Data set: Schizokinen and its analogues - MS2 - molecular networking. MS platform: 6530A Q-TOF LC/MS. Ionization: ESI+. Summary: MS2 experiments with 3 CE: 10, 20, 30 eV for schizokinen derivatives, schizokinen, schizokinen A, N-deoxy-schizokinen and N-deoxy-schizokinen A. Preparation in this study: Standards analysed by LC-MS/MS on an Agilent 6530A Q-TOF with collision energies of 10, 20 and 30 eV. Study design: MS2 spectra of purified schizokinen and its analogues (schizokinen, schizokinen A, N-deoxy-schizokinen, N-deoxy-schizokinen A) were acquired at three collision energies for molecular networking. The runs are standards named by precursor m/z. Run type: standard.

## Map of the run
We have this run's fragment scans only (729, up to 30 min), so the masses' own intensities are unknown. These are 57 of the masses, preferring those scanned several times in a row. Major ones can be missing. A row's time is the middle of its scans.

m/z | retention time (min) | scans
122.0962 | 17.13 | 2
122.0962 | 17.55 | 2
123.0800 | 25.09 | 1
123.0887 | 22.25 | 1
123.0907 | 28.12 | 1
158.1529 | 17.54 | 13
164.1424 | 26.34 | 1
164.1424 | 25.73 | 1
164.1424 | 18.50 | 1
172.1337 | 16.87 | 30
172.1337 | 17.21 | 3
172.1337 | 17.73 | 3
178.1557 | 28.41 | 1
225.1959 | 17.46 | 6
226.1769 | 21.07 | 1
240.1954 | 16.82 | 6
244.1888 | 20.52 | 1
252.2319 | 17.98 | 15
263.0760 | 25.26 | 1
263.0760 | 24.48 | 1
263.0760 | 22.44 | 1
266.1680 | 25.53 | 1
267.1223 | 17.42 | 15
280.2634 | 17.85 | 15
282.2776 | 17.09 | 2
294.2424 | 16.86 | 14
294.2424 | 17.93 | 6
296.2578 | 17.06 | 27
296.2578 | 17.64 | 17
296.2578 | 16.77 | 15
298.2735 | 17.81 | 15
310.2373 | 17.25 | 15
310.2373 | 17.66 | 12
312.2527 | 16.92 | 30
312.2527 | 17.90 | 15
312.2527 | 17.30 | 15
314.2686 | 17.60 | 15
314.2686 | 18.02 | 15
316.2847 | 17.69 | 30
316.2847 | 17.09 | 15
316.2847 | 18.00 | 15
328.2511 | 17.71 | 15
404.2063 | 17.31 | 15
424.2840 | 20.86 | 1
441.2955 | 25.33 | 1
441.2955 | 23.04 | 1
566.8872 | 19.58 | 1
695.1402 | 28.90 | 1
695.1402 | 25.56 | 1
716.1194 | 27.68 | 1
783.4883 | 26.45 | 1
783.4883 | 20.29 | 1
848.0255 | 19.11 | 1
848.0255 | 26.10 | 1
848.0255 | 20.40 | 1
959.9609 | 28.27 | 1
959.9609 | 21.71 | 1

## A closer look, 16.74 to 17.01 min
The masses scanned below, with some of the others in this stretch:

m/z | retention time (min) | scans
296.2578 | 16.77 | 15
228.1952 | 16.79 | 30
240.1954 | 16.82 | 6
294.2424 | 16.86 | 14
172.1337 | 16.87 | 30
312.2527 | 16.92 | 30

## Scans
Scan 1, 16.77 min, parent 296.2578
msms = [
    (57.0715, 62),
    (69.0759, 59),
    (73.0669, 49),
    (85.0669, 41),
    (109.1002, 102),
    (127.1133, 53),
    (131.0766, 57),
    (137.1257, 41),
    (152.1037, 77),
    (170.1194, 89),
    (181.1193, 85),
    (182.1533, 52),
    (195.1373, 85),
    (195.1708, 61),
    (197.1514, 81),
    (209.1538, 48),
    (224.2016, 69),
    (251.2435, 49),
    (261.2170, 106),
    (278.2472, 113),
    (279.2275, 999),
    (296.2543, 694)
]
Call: Mass differences fit H2O to 278.2472. By mass alone: 109.1002 C8H13+. No confident formula. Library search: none.

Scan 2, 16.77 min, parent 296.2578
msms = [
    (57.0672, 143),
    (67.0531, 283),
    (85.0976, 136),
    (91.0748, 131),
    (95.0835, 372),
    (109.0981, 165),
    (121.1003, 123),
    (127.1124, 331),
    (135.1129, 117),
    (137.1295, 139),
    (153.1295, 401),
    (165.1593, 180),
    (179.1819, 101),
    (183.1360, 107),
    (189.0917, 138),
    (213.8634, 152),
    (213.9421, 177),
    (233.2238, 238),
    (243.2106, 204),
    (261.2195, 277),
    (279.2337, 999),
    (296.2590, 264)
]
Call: The ion is C18H34NO2+.

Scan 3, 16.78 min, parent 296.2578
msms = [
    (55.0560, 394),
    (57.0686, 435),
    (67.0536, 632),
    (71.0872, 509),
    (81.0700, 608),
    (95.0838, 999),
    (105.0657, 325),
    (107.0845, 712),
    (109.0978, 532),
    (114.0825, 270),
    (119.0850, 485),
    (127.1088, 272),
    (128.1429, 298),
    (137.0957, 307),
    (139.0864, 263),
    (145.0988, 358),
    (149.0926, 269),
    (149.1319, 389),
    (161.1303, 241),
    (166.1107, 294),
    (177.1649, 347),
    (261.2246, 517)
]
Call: The ion is C18H34NO2+. Much of the strong signal is not assigned to this ion.

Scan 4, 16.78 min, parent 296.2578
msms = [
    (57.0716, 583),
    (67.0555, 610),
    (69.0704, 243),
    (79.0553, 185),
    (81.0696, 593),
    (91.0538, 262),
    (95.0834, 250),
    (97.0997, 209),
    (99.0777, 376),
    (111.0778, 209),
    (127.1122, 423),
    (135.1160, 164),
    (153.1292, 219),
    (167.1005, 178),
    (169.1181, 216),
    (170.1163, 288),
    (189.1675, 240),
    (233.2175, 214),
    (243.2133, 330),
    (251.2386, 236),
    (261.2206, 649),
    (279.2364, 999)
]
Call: The ion is C18H34NO2+. Much of the strong signal is not assigned to this ion.

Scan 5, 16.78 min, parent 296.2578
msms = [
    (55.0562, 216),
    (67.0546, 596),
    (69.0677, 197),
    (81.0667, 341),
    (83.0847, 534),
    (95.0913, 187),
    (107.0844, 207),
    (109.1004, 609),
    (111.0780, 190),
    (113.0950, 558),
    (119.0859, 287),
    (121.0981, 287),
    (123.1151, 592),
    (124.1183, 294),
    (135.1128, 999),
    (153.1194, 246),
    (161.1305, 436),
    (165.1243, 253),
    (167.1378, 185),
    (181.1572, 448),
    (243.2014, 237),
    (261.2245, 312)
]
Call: The ion is C18H34NO2+. Much of the strong signal is not assigned to this ion.

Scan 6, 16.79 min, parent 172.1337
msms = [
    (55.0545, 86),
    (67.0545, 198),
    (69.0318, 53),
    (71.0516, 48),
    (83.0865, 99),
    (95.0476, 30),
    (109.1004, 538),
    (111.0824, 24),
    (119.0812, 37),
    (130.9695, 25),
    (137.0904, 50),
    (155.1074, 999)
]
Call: The ion is C9H18NO2+. This scan alone may not settle the call.

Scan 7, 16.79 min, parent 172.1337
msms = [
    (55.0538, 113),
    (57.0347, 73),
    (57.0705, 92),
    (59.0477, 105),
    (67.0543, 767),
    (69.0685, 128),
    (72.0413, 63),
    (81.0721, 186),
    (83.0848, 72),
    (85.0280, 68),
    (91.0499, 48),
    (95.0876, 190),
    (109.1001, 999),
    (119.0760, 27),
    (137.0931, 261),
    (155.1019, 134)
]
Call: The ion is C9H18NO2+. This scan alone may not settle the call. Confidence 0.98.
Annotated peaks:
  109.1001 C8H13+ loss of CH5NO2
  85.0280 C4H5O2+ loss of C5H13N
  83.0848 C6H11+ loss of C3H7NO2
  67.0543 C5H7+
  57.0705 C4H9+
  55.0538 C4H7+

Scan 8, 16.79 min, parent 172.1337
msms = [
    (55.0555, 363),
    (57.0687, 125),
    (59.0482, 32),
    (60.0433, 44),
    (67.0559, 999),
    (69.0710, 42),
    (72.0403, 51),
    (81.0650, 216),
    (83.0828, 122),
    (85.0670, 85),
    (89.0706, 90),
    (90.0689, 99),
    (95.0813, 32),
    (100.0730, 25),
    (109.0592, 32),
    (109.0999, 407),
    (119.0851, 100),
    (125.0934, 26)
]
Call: The ion is C9H18NO2+. This scan alone may not settle the call. Much of the strong signal is not assigned to this ion.

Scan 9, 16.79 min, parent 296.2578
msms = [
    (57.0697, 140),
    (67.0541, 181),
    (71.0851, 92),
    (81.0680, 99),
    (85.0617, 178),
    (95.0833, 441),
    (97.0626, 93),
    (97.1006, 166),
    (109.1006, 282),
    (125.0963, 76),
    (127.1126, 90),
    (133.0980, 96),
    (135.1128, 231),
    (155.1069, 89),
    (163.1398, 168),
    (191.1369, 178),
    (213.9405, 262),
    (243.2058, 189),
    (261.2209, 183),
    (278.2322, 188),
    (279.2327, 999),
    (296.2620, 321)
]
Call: The ion is C18H34NO2+.

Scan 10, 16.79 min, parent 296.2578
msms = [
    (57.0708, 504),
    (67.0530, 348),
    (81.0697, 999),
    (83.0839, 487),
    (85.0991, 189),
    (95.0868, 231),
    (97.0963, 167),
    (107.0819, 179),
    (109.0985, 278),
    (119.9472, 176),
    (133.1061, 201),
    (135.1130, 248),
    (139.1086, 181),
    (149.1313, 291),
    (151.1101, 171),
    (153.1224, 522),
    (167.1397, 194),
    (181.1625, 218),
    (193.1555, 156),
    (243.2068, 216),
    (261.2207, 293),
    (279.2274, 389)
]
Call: The ion is C18H34NO2+. Much of the strong signal is not assigned to this ion.

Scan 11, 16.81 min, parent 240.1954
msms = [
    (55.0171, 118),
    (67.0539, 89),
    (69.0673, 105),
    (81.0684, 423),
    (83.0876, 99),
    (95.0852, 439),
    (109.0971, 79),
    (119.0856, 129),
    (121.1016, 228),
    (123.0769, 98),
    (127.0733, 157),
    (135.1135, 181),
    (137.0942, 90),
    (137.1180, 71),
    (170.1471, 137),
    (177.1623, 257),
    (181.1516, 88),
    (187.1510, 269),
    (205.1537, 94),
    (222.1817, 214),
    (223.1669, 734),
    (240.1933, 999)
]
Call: The ion is C14H26NO2+.

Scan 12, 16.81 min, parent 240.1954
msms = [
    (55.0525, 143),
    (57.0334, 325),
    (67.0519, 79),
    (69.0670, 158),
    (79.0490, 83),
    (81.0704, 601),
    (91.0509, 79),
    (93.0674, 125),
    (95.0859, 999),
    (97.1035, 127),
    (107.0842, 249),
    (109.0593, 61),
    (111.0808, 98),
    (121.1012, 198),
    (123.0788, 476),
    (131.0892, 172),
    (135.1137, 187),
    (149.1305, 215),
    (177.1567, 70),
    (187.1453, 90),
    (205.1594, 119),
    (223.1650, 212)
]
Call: Tentative composition C14H26NO2+. This scan alone may not settle the call. Confidence 0.78.
Annotated peaks:
  123.0788 C8H11O+
  121.1012 C9H13+
  111.0808 C7H11O+
  107.0842 C8H11+
  95.0859 C7H11+
  81.0704 C6H9+
  57.0334 C3H5O+

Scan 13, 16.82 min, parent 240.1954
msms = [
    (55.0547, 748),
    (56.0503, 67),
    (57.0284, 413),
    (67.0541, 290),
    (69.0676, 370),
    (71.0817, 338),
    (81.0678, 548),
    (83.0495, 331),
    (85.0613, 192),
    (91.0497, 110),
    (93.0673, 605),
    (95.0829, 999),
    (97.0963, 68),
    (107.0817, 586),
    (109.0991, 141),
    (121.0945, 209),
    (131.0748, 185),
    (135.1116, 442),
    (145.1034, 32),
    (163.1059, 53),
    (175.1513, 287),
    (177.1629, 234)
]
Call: Tentative composition C14H26NO2+. Much of the strong signal is not assigned to this ion.

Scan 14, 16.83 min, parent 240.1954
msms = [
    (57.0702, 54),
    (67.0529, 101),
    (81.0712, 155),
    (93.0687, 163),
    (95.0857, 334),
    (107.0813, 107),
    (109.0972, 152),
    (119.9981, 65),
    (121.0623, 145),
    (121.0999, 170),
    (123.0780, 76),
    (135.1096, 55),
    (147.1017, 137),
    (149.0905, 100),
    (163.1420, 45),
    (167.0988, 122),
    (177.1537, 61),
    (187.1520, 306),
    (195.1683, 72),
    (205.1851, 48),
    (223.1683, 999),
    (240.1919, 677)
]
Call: Mass differences fit NH3 to 223.1683. By mass alone: 121.0999 C9H13+, 95.0857 C7H11+, 93.0687 C7H9+, 57.0702 C4H9+. No confident formula. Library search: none.

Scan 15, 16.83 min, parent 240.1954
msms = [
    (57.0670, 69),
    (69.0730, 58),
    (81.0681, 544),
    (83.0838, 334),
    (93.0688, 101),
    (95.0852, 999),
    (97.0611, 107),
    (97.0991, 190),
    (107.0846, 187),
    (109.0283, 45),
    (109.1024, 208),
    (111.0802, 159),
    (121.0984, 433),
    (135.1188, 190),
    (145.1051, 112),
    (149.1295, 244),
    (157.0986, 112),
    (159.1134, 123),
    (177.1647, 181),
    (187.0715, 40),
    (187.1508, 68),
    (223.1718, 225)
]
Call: The ion is C14H26NO2+. This scan alone may not settle the call. Much of the strong signal is not assigned to this ion.

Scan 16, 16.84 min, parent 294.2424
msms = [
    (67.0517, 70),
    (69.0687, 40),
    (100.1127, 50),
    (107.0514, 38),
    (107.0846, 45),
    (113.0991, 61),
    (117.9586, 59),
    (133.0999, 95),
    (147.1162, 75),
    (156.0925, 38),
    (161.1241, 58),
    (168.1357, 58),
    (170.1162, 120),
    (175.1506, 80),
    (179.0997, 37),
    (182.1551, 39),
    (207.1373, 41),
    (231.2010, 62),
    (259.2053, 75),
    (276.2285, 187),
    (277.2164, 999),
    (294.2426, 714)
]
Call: Tentative composition C18H32NO2+.

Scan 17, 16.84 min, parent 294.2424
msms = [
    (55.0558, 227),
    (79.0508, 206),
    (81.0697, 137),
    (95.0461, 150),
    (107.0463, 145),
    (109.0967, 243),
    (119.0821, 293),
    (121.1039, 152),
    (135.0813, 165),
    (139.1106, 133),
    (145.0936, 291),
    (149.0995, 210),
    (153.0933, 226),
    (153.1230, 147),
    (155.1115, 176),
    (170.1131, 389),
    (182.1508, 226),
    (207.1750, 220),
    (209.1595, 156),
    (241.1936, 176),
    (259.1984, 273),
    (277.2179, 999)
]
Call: Tentative composition C18H32NO2+. Much of the strong signal is not assigned to this ion.

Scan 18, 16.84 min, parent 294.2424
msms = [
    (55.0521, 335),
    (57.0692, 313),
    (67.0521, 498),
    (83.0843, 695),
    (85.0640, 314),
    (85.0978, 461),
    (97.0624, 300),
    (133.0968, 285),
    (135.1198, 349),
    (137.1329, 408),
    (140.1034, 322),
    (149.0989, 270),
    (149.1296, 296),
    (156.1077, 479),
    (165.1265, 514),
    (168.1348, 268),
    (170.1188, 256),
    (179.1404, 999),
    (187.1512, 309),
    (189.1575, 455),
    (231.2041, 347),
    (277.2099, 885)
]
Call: The ion is C18H32NO2+. Much of the strong signal is not assigned to this ion.

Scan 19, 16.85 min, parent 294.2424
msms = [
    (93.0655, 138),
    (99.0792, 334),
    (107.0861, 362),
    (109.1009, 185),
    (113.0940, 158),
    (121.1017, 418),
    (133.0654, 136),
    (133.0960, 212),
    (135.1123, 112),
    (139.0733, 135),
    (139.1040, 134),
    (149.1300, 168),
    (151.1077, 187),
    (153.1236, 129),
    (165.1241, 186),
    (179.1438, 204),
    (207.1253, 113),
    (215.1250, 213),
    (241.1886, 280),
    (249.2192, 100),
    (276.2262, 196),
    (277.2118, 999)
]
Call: The ion is C18H32NO2+.

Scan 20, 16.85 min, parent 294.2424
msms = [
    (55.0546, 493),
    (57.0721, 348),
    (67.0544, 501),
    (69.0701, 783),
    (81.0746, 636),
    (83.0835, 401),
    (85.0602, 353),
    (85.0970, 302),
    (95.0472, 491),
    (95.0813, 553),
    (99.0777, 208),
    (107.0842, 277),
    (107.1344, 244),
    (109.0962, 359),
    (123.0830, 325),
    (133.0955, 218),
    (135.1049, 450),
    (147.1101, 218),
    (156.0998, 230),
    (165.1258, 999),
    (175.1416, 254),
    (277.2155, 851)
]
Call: The ion is C18H32NO2+. Much of the strong signal is not assigned to this ion.

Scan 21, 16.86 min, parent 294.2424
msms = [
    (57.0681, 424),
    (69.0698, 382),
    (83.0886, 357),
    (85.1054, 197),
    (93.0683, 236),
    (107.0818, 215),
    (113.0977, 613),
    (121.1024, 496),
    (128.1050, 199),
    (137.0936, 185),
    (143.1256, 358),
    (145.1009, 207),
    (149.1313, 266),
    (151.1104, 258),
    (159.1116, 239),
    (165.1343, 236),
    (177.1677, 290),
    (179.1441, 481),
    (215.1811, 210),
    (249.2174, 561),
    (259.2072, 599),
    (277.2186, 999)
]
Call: The ion is C18H32NO2+. Much of the strong signal is not assigned to this ion.

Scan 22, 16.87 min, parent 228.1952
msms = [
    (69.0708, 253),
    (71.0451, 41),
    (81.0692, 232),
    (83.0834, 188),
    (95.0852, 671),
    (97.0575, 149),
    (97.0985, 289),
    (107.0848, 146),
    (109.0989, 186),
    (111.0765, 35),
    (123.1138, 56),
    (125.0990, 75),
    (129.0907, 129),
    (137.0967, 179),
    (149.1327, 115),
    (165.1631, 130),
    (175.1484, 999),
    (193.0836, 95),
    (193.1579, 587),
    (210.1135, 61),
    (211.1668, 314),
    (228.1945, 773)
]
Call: The ion is C13H26NO2+. This scan alone may not settle the call.

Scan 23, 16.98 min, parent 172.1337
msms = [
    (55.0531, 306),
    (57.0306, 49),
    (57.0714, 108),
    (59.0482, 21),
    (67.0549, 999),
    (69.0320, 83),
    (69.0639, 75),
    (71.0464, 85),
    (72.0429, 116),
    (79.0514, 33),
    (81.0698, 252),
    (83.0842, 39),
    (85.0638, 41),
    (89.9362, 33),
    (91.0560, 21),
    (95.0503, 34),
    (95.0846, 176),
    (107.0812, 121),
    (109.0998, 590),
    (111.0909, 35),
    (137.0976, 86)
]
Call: The ion is C9H18NO2+. This scan alone may not settle the call.

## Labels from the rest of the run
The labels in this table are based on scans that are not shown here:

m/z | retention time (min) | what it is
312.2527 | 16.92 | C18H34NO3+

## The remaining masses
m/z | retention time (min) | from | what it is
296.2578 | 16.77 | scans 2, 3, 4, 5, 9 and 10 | probably C18H34NO2+
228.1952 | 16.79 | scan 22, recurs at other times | probably C13H26NO2+ (perhaps background, or a peak's tail)
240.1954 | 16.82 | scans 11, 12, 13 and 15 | probably C14H26NO2+
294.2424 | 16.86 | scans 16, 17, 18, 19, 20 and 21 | tentatively C18H32NO2+
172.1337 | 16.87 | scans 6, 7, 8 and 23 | probably C9H18NO2+